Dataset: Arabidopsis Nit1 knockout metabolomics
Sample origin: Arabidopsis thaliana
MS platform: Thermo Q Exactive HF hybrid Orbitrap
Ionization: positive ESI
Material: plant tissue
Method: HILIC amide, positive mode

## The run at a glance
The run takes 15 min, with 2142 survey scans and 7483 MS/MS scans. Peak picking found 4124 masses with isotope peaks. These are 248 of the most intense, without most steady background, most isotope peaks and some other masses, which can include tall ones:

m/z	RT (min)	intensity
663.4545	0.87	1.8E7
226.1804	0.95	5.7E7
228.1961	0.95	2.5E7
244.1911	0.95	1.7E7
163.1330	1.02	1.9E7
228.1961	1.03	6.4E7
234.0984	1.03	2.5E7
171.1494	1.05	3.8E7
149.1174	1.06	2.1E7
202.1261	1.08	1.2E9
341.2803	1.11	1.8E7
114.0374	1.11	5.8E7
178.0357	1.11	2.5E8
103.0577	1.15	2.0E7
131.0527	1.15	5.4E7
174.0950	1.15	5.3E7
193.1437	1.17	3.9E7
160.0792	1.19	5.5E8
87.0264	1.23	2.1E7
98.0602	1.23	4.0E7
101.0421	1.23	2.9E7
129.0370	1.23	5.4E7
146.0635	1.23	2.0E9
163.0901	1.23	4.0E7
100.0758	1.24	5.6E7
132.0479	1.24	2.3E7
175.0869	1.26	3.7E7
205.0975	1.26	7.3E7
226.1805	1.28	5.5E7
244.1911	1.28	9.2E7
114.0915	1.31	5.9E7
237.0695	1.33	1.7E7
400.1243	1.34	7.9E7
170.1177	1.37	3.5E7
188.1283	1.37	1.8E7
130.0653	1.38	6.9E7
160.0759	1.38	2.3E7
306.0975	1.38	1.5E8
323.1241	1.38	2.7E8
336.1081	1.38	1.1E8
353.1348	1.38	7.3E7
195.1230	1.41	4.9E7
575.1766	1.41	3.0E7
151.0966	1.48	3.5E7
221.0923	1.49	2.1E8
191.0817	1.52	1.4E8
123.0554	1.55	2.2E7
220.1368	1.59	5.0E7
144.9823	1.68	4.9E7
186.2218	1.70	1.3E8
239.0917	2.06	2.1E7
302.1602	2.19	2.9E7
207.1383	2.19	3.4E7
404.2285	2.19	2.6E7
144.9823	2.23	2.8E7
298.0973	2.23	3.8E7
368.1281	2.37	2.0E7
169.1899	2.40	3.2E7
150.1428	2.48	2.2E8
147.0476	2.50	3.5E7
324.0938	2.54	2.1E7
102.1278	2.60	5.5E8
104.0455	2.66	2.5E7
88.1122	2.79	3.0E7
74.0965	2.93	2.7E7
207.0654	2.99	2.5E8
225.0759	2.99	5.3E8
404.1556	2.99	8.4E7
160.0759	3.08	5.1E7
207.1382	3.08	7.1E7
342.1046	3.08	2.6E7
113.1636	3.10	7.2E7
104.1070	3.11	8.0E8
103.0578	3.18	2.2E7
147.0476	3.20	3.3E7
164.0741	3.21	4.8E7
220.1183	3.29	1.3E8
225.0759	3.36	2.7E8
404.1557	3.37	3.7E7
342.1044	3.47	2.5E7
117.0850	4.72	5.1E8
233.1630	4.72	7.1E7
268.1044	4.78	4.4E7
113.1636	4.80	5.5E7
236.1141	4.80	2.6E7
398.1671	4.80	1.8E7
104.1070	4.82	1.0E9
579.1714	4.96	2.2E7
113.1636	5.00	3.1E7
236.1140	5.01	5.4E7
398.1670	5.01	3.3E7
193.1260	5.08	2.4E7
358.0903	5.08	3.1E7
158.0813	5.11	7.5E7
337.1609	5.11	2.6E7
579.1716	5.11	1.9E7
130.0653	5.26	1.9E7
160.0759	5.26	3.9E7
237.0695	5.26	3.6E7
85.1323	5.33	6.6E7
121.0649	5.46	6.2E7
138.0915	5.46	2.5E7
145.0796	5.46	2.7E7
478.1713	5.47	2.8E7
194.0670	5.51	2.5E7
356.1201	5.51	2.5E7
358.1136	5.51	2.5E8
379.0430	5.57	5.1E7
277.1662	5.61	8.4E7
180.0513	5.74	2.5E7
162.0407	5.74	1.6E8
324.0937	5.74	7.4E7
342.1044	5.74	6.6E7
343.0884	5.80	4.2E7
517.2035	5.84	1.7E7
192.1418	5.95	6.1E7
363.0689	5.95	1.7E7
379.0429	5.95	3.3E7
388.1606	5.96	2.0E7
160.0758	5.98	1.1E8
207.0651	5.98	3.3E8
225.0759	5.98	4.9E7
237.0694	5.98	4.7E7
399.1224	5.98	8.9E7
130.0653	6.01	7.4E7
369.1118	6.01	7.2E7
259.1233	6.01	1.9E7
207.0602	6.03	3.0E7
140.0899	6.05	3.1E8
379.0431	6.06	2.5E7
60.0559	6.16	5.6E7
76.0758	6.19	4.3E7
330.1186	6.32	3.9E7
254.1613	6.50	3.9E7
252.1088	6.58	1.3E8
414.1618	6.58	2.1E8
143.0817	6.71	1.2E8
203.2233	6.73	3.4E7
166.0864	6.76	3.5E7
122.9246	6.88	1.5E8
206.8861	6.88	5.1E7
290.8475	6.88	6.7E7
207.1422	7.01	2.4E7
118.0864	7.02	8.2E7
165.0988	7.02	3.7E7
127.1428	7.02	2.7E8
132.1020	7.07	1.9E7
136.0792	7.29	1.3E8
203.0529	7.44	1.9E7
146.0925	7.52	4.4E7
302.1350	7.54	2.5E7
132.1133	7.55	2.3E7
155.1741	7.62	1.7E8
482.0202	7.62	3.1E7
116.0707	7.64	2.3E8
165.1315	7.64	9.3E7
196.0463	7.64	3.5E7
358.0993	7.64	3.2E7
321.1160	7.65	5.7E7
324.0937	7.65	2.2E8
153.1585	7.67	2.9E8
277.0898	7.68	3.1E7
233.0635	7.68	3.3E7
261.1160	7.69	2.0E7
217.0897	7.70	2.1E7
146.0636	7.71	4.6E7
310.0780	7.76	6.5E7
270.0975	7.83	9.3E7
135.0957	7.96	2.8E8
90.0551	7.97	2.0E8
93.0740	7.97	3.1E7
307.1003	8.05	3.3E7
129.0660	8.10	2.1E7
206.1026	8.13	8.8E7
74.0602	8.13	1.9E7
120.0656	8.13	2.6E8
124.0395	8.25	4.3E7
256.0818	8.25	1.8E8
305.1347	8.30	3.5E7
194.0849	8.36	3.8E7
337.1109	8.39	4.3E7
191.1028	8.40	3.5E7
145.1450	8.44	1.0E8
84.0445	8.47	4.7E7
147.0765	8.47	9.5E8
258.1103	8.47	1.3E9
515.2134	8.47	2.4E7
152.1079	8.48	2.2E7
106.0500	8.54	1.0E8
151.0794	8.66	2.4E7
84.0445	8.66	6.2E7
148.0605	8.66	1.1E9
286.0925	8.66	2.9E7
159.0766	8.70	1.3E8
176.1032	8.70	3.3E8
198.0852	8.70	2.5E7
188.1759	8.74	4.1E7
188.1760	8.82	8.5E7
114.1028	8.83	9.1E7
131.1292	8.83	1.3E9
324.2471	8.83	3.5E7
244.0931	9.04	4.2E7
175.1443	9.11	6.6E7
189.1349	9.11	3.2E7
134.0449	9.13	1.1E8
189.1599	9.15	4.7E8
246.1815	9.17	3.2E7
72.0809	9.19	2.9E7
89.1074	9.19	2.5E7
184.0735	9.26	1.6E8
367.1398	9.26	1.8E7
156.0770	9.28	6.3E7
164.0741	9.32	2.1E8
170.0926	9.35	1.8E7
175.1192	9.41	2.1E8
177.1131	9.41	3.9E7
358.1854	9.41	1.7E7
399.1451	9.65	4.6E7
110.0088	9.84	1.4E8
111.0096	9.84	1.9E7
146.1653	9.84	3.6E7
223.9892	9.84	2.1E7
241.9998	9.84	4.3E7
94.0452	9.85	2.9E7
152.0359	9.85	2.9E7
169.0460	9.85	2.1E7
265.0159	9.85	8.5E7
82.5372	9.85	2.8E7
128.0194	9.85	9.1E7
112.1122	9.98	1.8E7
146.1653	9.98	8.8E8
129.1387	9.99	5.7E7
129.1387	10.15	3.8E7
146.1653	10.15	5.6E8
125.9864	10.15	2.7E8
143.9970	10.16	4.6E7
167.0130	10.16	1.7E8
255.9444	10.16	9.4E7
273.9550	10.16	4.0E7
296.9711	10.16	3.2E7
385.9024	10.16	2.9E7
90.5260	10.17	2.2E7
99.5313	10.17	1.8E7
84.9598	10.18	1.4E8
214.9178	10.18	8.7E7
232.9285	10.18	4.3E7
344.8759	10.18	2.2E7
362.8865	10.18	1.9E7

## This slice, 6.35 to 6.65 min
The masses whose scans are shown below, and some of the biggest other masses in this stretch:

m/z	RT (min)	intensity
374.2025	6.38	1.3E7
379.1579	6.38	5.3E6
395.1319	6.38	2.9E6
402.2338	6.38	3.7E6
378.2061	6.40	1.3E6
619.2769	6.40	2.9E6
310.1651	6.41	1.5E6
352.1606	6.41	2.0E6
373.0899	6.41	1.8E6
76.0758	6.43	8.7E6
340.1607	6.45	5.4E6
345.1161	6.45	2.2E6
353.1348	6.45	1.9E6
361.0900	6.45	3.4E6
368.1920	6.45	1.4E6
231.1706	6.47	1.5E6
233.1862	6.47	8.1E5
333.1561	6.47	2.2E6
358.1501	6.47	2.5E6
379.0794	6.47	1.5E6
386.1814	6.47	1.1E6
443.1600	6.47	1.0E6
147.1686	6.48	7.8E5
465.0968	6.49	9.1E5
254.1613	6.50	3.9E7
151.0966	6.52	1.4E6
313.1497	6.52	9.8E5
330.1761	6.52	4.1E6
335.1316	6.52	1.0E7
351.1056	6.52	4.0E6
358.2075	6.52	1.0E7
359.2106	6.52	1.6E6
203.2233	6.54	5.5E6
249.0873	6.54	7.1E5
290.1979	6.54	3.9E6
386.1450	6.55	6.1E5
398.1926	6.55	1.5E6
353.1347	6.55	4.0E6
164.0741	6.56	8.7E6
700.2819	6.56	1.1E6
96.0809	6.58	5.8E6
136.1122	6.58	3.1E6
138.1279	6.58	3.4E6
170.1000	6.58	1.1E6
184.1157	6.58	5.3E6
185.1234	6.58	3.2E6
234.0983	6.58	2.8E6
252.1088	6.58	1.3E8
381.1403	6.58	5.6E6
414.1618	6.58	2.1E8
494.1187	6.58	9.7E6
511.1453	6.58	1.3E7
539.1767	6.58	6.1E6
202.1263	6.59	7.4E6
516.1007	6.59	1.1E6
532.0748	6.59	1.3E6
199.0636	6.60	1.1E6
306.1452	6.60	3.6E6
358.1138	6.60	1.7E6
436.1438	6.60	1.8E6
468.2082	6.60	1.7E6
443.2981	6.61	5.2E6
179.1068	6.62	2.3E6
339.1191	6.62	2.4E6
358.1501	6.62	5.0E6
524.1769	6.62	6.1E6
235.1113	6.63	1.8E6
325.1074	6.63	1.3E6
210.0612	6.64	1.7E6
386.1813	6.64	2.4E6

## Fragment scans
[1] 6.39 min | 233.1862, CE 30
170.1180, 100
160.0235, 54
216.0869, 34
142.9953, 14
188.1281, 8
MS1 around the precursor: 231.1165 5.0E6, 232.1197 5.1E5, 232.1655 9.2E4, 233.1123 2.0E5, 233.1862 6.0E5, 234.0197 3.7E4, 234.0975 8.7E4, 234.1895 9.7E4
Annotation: Ion formula probably C11H25N2O3+. Some main peaks are unassigned, so the spectrum may be mixed.

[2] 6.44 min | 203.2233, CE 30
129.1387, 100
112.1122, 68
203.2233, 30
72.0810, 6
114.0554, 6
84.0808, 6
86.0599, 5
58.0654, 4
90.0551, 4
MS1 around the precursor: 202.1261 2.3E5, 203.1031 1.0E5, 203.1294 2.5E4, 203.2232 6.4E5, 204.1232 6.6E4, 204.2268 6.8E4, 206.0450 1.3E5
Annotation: Likely formula C10H26N4 ([M+H]+, ion C10H27N4+). Confidence 0.99. Class: Organonitrogen compounds.
Annotated peaks: 203.2233: C10H27N4+ precursor; 129.1387: C7H17N2+ loss of C3H10N2; 84.0808: C5H10N+; 72.0810: C4H10N+; 58.0654: C3H8N+

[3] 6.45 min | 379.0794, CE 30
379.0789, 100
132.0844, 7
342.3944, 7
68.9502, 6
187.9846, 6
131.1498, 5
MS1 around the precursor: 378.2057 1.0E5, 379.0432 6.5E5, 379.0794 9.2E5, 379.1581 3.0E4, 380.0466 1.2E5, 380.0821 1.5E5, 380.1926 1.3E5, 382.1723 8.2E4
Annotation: Ion formula C16H20KO8+; adduct and structure open. This ion alone may not settle the call.

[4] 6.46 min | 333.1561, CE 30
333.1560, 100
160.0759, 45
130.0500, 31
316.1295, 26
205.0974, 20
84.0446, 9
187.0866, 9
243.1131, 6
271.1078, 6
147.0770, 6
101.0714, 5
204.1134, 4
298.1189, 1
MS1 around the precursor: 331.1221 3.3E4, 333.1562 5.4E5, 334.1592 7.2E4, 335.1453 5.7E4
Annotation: Likely formula C16H20N4O4 ([M+H]+, ion C16H21N4O4+). Confidence 0.86. Class: Carboxylic acids and derivatives.
Annotated peaks: 333.1560: C16H21N4O4+ precursor; 316.1295: C16H18N3O4+ loss of NH3; 271.1078: C15H15N2O3+ loss of CH6N2O; 243.1131: C14H15N2O2+ loss of C2H6N2O2; 205.0974: C11H13N2O2+; 204.1134: C11H14N3O+; 187.0866: C11H11N2O+; 160.0759: C10H10NO+; 147.0770: C5H11N2O3+; 130.0500: C5H8NO3+; 101.0714: C4H9N2O+; 84.0446: C4H6NO+

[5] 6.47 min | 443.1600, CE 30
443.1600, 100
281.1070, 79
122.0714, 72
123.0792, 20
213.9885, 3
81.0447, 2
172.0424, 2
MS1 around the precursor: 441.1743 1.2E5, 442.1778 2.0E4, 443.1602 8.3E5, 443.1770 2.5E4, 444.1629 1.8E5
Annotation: Ion formula probably C18H27N4O7S+. Confidence 0.67.
Annotated peaks: 443.1600: C18H27N4O7S+ precursor; 281.1070: C12H17N4O2S+; 123.0792: C6H9N3+•; 122.0714: C6H8N3+
Structure candidates for C18H26N4O7S [M+H]+, most likely first: Cc1ncc(Cn2c(C)c(CCOC3OC(CO)C(O)C(O)C3O)sc2=O)c(N)n1 (in silico) 0.17; not listed 0.83

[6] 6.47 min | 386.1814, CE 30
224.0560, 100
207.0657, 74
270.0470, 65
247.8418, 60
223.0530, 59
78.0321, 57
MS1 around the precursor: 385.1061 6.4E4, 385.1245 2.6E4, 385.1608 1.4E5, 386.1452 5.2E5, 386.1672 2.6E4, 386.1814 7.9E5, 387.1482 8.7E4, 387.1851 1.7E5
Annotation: Ion formula probably C18H28NO8+. Confidence 0.51.
Annotated peaks: 224.0560: C10H10NO5+; 207.0657: C11H11O4+

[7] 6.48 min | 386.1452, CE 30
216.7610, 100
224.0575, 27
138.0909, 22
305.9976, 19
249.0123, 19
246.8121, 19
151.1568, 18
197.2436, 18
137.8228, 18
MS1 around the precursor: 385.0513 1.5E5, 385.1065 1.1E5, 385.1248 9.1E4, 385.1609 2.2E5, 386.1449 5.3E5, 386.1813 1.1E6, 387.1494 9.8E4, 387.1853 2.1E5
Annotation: Ion formula probably C17H24NO9+. This scan alone may not settle the call. Some main peaks are unassigned, so the spectrum may be mixed. The spectrum may be mixed.

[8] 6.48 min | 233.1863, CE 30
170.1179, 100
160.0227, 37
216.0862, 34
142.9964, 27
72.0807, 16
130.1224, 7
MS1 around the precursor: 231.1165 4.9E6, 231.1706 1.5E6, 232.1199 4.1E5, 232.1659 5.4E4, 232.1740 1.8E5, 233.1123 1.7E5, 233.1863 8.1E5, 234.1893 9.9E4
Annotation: Ion formula probably C11H25N2O3+. Confidence 0.72.
Annotated peaks: 170.1179: C9H16NO2+; 130.1224: C7H16NO+; 72.0807: C4H10N+
Structure candidates for C11H21NO3 [M+NH4]+, most likely first: Ethyl 3-(N-butylacetamido)propionate, CCCCN(CCC(=O)OCC)C(C)=O 0.18; not listed 0.82

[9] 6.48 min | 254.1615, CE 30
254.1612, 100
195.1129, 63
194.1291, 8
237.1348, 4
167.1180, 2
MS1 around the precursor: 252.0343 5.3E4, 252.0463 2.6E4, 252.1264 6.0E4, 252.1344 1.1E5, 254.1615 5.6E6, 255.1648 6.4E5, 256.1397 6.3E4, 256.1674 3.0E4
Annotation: [M+H]+ of C11H19N5O2; a weak lead is Verpacamide A, NC(N)=NCCCC1NC(=O)C2CCCN2C1=O or something close to it. Confidence 0.60. Class: Carboxylic acids and derivatives.
Annotated peaks: 254.1612: C11H20N5O2+ precursor; 237.1348: C11H17N4O2+ loss of NH3; 195.1129: C10H15N2O2+ loss of CH5N3; 194.1291: C10H16N3O+ loss of CH4N2O

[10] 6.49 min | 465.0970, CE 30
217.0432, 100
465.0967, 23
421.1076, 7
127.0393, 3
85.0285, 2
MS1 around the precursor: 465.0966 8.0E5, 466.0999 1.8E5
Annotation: [M+H]+ of C20H20N2O9S; a weak lead is Hydroxycamalexin-#1 O-Malonylhexoside, O=C(O)CC(=O)OCC1OC(Oc2ccc3[nH]cc(-c4nccs4)c3c2)C(O)C(O)C1O or something close to it. Confidence 0.66. Class: Indoles and derivatives.
Annotated peaks: 465.0967: C20H21N2O9S+ precursor; 421.1076: C19H21N2O7S+ loss of CO2; 217.0432: C11H9N2OS+

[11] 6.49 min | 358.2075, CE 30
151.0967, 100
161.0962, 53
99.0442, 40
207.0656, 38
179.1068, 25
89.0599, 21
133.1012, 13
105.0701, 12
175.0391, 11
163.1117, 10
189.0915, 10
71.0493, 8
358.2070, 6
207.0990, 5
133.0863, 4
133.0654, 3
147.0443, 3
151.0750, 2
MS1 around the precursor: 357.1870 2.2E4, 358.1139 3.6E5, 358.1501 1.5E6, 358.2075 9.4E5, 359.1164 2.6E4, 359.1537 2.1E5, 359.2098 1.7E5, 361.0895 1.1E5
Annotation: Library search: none. Tentative formulas, best first: C14H32NO9+, score 0.73. Top candidate: [M+NH4]+ of C14H28O9. Assuming C14H32NO9+: peaks explained: 189.0915 C12H13O2+, 179.1068 C11H15O2+, 175.0391 C10H7O3+, 163.1117 C11H15O+, 161.0962 C11H13O+, 151.0967 C6H15O4+, 133.1012 C10H13+, 105.0701 C8H9+, 99.0442 C5H7O2+, 89.0599 C4H9O2+, 71.0493 C4H7O+. The spectrum may be mixed.

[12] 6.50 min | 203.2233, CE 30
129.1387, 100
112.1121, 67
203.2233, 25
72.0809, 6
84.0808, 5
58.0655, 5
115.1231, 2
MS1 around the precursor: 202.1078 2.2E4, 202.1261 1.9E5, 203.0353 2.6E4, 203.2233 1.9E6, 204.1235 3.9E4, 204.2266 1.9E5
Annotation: Likely formula C10H26N4 ([M+H]+, ion C10H27N4+). Confidence 1.00. Class: Organonitrogen compounds.
Annotated peaks: 203.2233: C10H27N4+ precursor; 129.1387: C7H17N2+ loss of C3H10N2; 84.0808: C5H10N+; 72.0809: C4H10N+; 58.0655: C3H8N+

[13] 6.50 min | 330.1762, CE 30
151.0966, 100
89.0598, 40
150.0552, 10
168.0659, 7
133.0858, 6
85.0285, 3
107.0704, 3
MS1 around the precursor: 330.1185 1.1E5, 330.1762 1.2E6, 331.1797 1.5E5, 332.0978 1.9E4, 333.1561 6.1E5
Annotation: Ion formula C12H28NO9+; adduct and structure open. Confidence 0.99. Class: Organooxygen compounds.
Annotated peaks: 168.0659: C8H10NO3+; 151.0966: C6H15O4+; 150.0552: C8H8NO2+; 133.0858: C6H13O3+; 89.0598: C4H9O2+

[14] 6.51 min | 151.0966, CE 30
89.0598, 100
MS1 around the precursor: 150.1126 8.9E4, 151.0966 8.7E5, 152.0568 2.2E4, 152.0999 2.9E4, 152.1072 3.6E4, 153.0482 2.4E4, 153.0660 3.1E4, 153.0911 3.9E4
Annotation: Elutes with scan 13, whose fragments include this mass, so it may be a piece broken off in the ion source. Going by this scan only: Likely formula C6H14O4 ([M+H]+, ion C6H15O4+). Confidence 0.78.
Annotated peaks: 89.0598: C4H9O2+ loss of C2H6O2
Structure candidates for C6H14O4 [M+H]+, most likely first: Triethylene glycol, OCCOCCOCCO 0.41; not listed 0.59

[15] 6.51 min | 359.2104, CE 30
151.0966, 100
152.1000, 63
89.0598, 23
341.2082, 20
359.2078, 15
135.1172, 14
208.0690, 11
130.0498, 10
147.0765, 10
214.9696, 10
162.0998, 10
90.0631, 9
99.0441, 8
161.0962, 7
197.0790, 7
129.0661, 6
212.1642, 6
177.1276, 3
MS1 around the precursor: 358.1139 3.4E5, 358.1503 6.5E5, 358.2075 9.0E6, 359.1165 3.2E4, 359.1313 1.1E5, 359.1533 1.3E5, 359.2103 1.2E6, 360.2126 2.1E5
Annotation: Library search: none. No confident formula. By mass alone: 151.0966 C6H15O4+, 147.0765 C5H11N2O3+, 135.1172 C10H15+, 130.0498 C5H8NO3+, 129.0661 C5H9N2O2+, 99.0441 C5H7O2+, 89.0598 C4H9O2+. Commonly read as 89.0598 (polyethylene glycol unit), though other structures fit.

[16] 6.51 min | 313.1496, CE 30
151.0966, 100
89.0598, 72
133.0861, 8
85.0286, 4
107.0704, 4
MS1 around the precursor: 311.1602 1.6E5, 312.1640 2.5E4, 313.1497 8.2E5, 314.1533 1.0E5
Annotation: Comes out with scan 13, and the two masses fit one molecule, C12H24O9, as [M+NH4]+ there and [M+H]+ here. The ion is then C12H25O9+.
Annotated peaks: 151.0966: C6H15O4+; 133.0861: C6H13O3+; 107.0704: C4H11O3+; 89.0598: C4H9O2+; 85.0286: C4H5O2+
Structure candidates for C12H24O9 [M+H]+, most likely first: OCCOCCOCCOC1OC(CO)C(O)C(O)C1O (in silico) 0.20; not listed 0.80

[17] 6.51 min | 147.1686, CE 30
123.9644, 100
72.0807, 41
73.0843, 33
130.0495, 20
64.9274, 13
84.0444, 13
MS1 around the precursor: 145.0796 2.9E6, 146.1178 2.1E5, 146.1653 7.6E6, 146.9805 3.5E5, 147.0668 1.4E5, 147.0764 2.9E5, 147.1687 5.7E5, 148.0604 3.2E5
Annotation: Ion formula C7H20N3+; adduct and structure open. What was isolated is the M+1 isotope of that ion. The spectrum may be mixed.

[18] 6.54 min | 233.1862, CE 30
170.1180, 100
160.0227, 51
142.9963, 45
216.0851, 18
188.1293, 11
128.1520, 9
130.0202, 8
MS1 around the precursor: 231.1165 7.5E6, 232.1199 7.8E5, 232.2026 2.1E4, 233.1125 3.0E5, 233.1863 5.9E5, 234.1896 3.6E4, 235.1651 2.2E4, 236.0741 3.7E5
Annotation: Ion formula probably C11H25N2O3+. Some main peaks are unassigned, so the spectrum may be mixed.

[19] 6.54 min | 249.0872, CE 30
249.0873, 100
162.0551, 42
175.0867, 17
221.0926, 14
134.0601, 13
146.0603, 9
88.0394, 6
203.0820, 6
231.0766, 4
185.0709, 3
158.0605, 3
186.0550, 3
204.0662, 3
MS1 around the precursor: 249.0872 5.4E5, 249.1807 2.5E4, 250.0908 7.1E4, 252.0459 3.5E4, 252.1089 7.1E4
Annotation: Likely formula C12H12N2O4 ([M+H]+, ion C12H13N2O4+). Confidence 0.71.
Annotated peaks: 249.0873: C12H13N2O4+ precursor; 231.0766: C12H11N2O3+ loss of H2O; 221.0926: C11H13N2O3+ loss of CO; 204.0662: C11H10NO3+ loss of CH3NO; 203.0820: C11H11N2O2+ loss of CH2O2; 186.0550: C11H8NO2+ loss of CH5NO2; 185.0709: C11H9N2O+ loss of CH2O2 + H2O; 175.0867: C10H11N2O+ loss of C2H2O3; 162.0551: C9H8NO2+ loss of C3H5NO2; 158.0605: C10H8NO+ loss of C2H5NO3; 146.0603: C9H8NO+; 134.0601: C8H8NO+; 88.0394: C3H6NO2+
Structure candidates for C12H12N2O4 [M+H]+, most likely first: 2-formamido-3-(5-hydroxy-1H-indol-3-yl)propanoic acid, O=CNC(Cc1c[nH]c2ccc(O)cc12)C(=O)O 0.43; not listed 0.57

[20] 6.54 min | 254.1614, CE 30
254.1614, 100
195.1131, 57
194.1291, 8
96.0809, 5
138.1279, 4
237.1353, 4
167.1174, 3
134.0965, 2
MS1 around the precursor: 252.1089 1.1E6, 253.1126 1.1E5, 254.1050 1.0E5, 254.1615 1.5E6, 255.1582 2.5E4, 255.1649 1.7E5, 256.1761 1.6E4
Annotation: [M+H]+ of C11H19N5O2; a weak lead is Verpacamide A, NC(N)=NCCCC1NC(=O)C2CCCN2C1=O or something close to it. Confidence 0.59. Class: Carboxylic acids and derivatives.
Annotated peaks: 254.1614: C11H20N5O2+ precursor; 237.1353: C11H17N4O2+ loss of NH3; 195.1131: C10H15N2O2+ loss of CH5N3; 194.1291: C10H16N3O+ loss of CH4N2O; 167.1174: C9H15N2O+ loss of C2H5N3O; 138.1279: C9H16N+; 96.0809: C6H10N+

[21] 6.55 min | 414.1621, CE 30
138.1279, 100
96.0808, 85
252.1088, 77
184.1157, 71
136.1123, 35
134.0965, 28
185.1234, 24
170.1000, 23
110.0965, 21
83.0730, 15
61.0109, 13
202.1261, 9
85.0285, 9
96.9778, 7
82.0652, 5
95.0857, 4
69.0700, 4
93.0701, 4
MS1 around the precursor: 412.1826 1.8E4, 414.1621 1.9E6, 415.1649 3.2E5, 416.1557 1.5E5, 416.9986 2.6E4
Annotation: Likely formula C16H31NO7S2 ([M+H]+, ion C16H32NO7S2+). Confidence 0.76. Class: Organooxygen compounds.
Annotated peaks: 252.1088: C10H22NO2S2+; 202.1261: C10H20NOS+; 184.1157: C10H18NS+; 170.1000: C9H16NS+; 138.1279: C9H16N+; 136.1123: C9H14N+; 134.0965: C9H12N+; 110.0965: C7H12N+; 96.9778: CH5OS2+; 96.0808: C6H10N+; 95.0857: C7H11+; 85.0285: C4H5O2+; 82.0652: C5H8N+; 69.0700: C5H9+; 61.0109: C2H5S+
Structure candidates for C16H31NO7S2 [M+H]+, most likely first: CS(=O)CCCCCCCCC(=NO)SC1OC(CO)C(O)C(O)C1O 0.15; not listed 0.85

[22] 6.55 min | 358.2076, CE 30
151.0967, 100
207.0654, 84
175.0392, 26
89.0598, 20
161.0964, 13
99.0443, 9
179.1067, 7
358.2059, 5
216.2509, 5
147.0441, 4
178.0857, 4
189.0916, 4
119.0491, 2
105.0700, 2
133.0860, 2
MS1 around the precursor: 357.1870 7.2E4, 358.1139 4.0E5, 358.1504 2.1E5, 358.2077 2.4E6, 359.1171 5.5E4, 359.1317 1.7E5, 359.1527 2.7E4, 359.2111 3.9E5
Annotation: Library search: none. No confident formula. By mass alone: 151.0967 C6H15O4+, 99.0443 C5H7O2+, 89.0598 C4H9O2+. Commonly read as 89.0598 (polyethylene glycol unit), though other structures fit.

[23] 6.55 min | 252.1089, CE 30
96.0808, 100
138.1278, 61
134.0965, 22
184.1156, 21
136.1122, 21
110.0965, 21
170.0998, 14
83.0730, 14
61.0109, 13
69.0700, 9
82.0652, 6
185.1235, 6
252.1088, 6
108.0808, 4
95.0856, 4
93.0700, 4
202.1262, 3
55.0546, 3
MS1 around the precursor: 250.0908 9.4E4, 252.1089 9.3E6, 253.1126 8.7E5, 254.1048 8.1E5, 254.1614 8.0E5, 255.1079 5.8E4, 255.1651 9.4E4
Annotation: Appears at about the same time as scan 21, whose fragments include this mass, so it may be a piece broken off in the ion source. From this scan alone: Ion formula probably C10H22NO2S2+. This ion alone may not settle the call. Confidence 0.86.
Annotated peaks: 252.1088: C10H22NO2S2+ precursor; 184.1156: C10H18NS+; 170.0998: C9H16NS+; 138.1278: C9H16N+; 136.1122: C9H14N+; 134.0965: C9H12N+; 110.0965: C7H12N+; 108.0808: C7H10N+; 96.0808: C6H10N+; 95.0856: C7H11+; 82.0652: C5H8N+; 69.0700: C5H9+; 61.0109: C2H5S+

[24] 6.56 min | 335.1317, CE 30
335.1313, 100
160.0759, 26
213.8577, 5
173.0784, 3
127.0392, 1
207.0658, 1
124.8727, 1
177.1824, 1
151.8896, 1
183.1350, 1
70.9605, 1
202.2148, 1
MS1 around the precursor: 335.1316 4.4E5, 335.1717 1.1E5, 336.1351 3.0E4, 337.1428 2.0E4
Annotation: Appears at about the same time as scan 16, and together they fit one molecule, C12H24O9, as [M+H]+ there and [M+Na]+ here. That would make the ion C12H24NaO9+.

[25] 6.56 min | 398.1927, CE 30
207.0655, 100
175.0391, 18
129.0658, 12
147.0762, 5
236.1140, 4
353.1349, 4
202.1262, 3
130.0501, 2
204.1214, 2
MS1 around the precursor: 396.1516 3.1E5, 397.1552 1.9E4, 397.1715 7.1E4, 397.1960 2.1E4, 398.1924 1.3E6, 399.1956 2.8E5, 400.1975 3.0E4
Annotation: Likely formula C18H24N2O7 ([M+NH4]+, ion C18H28N3O7+). Confidence 0.87. Class: Carboxylic acids and derivatives.
Annotated peaks: 353.1349: C16H21N2O7+ loss of C2H7N; 236.1140: C9H18NO6+; 207.0655: C11H11O4+; 175.0391: C10H7O3+; 147.0762: C5H11N2O3+; 129.0658: C5H9N2O2+
Structure candidates for C18H24N2O7 [M+NH4]+, most likely first: CCOc1c(OC)cc(C=CC(=O)NC(CCC(N)=O)C(=O)O)cc1OC (in silico) 0.13; not listed 0.87

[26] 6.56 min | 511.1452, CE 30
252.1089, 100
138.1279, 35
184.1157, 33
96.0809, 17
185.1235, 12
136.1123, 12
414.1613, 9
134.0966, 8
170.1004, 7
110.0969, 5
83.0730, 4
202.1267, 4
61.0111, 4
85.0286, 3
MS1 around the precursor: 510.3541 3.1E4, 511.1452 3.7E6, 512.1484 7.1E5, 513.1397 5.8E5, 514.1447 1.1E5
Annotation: Tentatively (Methylsulfinyl)octyl glucosinolate, C[S+]([O-])CCCCCCCCC(=NOS(=O)(=O)O)SC1OC(CO)C(O)C(O)C1O (C16H31NO10S3, [M+NH4]+). Confidence 0.66. Class: Organooxygen compounds.
Annotated peaks: 414.1613: C16H32NO7S2+ loss of H3NO3S; 184.1157: C10H18NS+; 170.1004: C9H16NS+; 138.1279: C9H16N+; 136.1123: C9H14N+; 134.0966: C9H12N+; 110.0969: C7H12N+; 96.0809: C6H10N+
Structure candidates for C16H31NO10S3 [M+NH4]+, most likely first: (Methylsulfinyl)octyl glucosinolate, C[S+]([O-])CCCCCCCCC(=NOS(=O)(=O)O)SC1OC(CO)C(O)C(O)C1O 0.66; not listed 0.34

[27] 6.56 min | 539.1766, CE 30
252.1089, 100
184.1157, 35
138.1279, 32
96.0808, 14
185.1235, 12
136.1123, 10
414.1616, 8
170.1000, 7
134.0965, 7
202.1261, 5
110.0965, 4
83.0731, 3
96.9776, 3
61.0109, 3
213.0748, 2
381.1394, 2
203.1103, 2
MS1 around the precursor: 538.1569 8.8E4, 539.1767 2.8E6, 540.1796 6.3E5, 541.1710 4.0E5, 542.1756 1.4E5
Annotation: Ion formula probably C18H39N2O10S3+. Confidence 0.58.
Annotated peaks: 414.1616: C16H32NO7S2+; 202.1261: C10H20NOS+; 184.1157: C10H18NS+; 170.1000: C9H16NS+; 138.1279: C9H16N+; 136.1123: C9H14N+; 134.0965: C9H12N+; 96.0808: C6H10N+
Structure candidates for C18H35NO10S3 [M+NH4]+, most likely first: Glucocamelinin, C[S+]([O-])CCCCCCCCCCC(=NOS(=O)(=O)O)SC1OC(CO)C(O)C(O)C1O 0.43; not listed 0.57

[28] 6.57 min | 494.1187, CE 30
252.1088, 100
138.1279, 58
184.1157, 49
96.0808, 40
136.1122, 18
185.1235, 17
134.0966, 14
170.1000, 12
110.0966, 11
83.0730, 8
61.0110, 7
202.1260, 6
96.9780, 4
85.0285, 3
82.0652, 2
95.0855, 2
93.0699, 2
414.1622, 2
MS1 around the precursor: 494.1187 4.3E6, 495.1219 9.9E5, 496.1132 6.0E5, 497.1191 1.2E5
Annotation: Appears at about the same time as scan 26, and together they fit one molecule, C16H31NO10S3, as [M+NH4]+ there and [M+H]+ here. Likely (Methylsulfinyl)octyl glucosinolate, C[S+]([O-])CCCCCCCCC(=NOS(=O)(=O)O)SC1OC(CO)C(O)C(O)C1O (C16H31NO10S3, [M+H]+). Confidence 0.80. Class: Organooxygen compounds.
Annotated peaks: 202.1260: C10H20NOS+; 184.1157: C10H18NS+; 170.1000: C9H16NS+; 138.1279: C9H16N+; 136.1122: C9H14N+; 134.0966: C9H12N+; 110.0966: C7H12N+; 96.0808: C6H10N+; 61.0110: C2H5S+
Structure candidates for C16H31NO10S3 [M+H]+, most likely first: (Methylsulfinyl)octyl glucosinolate, C[S+]([O-])CCCCCCCCC(=NOS(=O)(=O)O)SC1OC(CO)C(O)C(O)C1O 0.80; not listed 0.20

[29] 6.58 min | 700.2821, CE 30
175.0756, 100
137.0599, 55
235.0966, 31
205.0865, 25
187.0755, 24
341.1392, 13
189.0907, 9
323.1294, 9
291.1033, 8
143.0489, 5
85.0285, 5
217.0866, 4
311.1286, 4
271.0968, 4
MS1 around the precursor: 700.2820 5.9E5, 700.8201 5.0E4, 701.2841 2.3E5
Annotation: Pinoresinol diglucoside, C32H42O16, [M+NH4]+, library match (level 2). SMILES COc1cc(C2OCC3C(c4ccc(OC5OC(CO)C(O)C(O)C5O)c(OC)c4)OCC23)ccc1OC1OC(CO)C(O)C(O)C1O Regioisomers cannot be ruled out by MS2. Class: Lignan glycosides.
Annotated peaks: 341.1392: C20H21O5+; 311.1286: C19H19O4+; 271.0968: C16H15O4+; 235.0966: C13H15O4+; 217.0866: C13H13O3+; 205.0865: C12H13O3+; 189.0907: C12H13O2+; 187.0755: C12H11O2+; 175.0756: C11H11O2+; 143.0489: C10H7O+; 137.0599: C8H9O2+; 85.0285: C4H5O2+

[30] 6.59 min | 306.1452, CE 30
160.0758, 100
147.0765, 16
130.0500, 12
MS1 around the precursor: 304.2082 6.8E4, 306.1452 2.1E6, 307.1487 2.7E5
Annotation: Likely formula C15H19N3O4 ([M+H]+, ion C15H20N3O4+). Confidence 0.98. Class: Carboxylic acids and derivatives.
Annotated peaks: 160.0758: C10H10NO+; 147.0765: C5H11N2O3+; 130.0500: C5H8NO3+
Structure candidates for C15H19N3O4 [M+H]+, most likely first: NC(=O)CCC(NCCc1c[nH]c2ccc(O)cc12)C(=O)O 0.10; NC(CCC(=O)NCCc1c[nH]c2ccc(O)cc12)C(=O)O 0.07; not listed 0.83

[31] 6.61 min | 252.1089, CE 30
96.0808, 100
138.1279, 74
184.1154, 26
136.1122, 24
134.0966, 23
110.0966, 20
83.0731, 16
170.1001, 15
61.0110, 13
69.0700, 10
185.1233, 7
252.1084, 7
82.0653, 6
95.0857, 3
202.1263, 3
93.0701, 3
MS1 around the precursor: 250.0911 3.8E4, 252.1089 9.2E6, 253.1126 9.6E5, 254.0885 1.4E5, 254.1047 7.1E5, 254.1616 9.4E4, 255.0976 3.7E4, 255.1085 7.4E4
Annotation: Appears at about the same time as scan 21, which has this ion among its fragments, so it may be a piece broken off in the ion source. Without that clue: Ion formula probably C10H22NO2S2+. This ion alone may not settle the call. Confidence 0.87.
Annotated peaks: 252.1084: C10H22NO2S2+ precursor; 184.1154: C10H18NS+; 170.1001: C9H16NS+; 138.1279: C9H16N+; 136.1122: C9H14N+; 134.0966: C9H12N+; 110.0966: C7H12N+; 96.0808: C6H10N+; 82.0653: C5H8N+; 69.0700: C5H9+; 61.0110: C2H5S+

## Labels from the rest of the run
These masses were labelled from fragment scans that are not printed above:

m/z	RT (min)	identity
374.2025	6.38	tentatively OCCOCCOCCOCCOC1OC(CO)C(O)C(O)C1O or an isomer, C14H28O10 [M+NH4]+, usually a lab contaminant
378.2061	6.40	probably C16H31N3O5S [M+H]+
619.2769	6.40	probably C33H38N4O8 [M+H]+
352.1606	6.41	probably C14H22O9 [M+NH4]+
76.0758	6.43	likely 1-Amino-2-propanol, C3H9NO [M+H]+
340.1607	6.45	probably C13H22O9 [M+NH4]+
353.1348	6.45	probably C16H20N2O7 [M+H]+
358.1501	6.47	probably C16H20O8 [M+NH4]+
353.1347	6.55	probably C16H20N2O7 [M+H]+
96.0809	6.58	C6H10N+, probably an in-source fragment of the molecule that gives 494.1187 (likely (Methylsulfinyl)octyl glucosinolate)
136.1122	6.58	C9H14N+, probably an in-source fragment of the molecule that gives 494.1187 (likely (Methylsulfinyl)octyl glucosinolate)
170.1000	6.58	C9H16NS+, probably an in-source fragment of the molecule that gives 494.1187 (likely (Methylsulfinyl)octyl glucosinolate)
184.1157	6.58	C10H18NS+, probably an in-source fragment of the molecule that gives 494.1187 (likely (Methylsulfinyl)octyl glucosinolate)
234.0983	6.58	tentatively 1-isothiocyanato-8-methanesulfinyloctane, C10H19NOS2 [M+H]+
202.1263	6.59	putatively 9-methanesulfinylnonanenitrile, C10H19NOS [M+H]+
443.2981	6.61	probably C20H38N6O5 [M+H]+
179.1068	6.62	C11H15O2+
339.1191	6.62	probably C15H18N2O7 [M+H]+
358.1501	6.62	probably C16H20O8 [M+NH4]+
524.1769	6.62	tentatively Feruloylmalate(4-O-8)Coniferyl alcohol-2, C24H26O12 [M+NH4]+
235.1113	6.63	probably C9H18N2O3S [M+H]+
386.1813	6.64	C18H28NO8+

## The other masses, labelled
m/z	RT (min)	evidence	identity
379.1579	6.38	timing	probably [M+Na]+ of the molecule that gives 374.2025 (tentatively OCCOCCOCCOCCOC1OC(CO)C(O)C(O)C1O or an isomer), usually a lab contaminant
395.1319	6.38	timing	probably [M+K]+ of the molecule that gives 374.2025 (tentatively OCCOCCOCCOCCOC1OC(CO)C(O)C(O)C1O or an isomer), usually a lab contaminant
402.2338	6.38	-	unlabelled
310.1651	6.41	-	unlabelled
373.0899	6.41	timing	probably [M+K]+ of the molecule that gives 352.1606 (C14H22O9)
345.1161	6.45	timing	probably [M+Na]+ of the molecule that gives 340.1607 (C13H22O9)
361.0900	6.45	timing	probably [M+K]+ of the molecule that gives 340.1607 (C13H22O9)
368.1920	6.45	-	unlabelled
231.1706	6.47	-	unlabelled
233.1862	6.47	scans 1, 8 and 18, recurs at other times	tentatively C11H25N2O3+ (the spectrum may be mixed) (perhaps background, or a peak's tail)
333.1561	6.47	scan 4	probably C16H20N4O4 [M+H]+
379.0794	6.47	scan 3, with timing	probably [M+K]+ of the molecule that gives 358.1501 (C16H20O8)
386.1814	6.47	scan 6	tentatively C18H28NO8+
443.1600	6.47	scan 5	tentatively C18H27N4O7S+
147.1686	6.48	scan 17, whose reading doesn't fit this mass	unlabelled
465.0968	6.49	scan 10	tentatively Hydroxycamalexin-#1 O-Malonylhexoside or an isomer, C20H20N2O9S [M+H]+
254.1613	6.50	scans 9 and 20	tentatively Verpacamide A or an isomer, C11H19N5O2 [M+H]+
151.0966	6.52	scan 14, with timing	C6H15O4+, probably an in-source fragment of the molecule that gives 313.1497 (C12H24O9)
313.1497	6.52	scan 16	probably C12H24O9 [M+H]+
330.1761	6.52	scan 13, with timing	probably [M+NH4]+ of the molecule that gives 313.1497 (C12H24O9)
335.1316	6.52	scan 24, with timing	probably [M+Na]+ of the molecule that gives 313.1497 (C12H24O9)
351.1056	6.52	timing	probably [M+K]+ of the molecule that gives 313.1497 (C12H24O9)
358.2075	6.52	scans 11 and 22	unlabelled
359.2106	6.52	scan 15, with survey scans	probably an isotope peak of 358.2075
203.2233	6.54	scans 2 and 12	probably C10H26N4 [M+H]+
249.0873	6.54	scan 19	probably C12H12N2O4 [M+H]+
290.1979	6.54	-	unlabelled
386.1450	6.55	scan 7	tentatively C17H24NO9+ (the spectrum may be mixed)
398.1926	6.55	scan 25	probably C18H24N2O7 [M+NH4]+
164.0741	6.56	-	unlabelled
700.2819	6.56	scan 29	putatively Pinoresinol diglucoside or an isomer, C32H42O16 [M+NH4]+
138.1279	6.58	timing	probably an in-source fragment of the molecule that gives 494.1187 (likely (Methylsulfinyl)octyl glucosinolate)
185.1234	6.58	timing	probably an in-source fragment of the molecule that gives 494.1187 (likely (Methylsulfinyl)octyl glucosinolate)
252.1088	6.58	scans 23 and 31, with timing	C10H22NO2S2+, probably an in-source fragment of the molecule that gives 414.1618 (C16H31NO7S2)
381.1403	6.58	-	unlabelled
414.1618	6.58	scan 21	probably C16H31NO7S2 [M+H]+
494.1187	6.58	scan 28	likely (Methylsulfinyl)octyl glucosinolate, C16H31NO10S3 [M+H]+
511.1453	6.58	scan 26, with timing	probably [M+NH4]+ of the molecule that gives 494.1187 (likely (Methylsulfinyl)octyl glucosinolate)
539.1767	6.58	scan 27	tentatively C18H39N2O10S3+
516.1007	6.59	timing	probably [M+Na]+ of the molecule that gives 494.1187 (likely (Methylsulfinyl)octyl glucosinolate)
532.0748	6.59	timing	probably [M+K]+ of the molecule that gives 494.1187 (likely (Methylsulfinyl)octyl glucosinolate)
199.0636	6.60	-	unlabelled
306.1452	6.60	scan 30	probably C15H19N3O4 [M+H]+
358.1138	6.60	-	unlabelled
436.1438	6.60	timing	probably [M+Na]+ of the molecule that gives 414.1618 (C16H31NO7S2)
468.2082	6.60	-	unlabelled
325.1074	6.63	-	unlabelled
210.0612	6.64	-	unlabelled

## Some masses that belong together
- At 6.38 min, 3 masses probably come from one molecule, tentatively OCCOCCOCCOCCOC1OC(CO)C(O)C(O)C1O or an isomer (C14H28O10), usually a lab contaminant: 374.2025 [M+NH4]+, 379.1579 [M+Na]+ and 395.1319 [M+K]+.
- At 6.41 min, 2 masses probably come from one molecule, C14H22O9: 352.1606 [M+NH4]+ and 373.0899 [M+K]+.
- At 6.45 min, 3 masses probably come from one molecule, C13H22O9: 340.1607 [M+NH4]+, 345.1161 [M+Na]+ and 361.0900 [M+K]+.
- At 6.47 min, 2 masses probably come from one molecule, C16H20O8: 358.1501 [M+NH4]+ and 379.0794 [M+K]+.
- At 6.52 min, 5 masses probably come from one molecule, C12H24O9: 313.1497 [M+H]+, 335.1316 [M+Na]+, 330.1761 [M+NH4]+, 351.1056 [M+K]+ and 151.0966 fragment.
- At 6.58 min, 10 masses probably come from one molecule, likely (Methylsulfinyl)octyl glucosinolate (C16H31NO10S3): 494.1187 [M+H]+, 516.1007 [M+Na]+, 511.1453 [M+NH4]+, 532.0748 [M+K]+, 96.0809 fragment, 136.1122 fragment, 138.1279 fragment, 170.1000 fragment, 184.1157 fragment and 185.1234 fragment.
- At 6.58 min, 3 masses probably come from one molecule, C16H31NO7S2: 414.1618 [M+H]+, 436.1438 [M+Na]+ and 252.1088 fragment.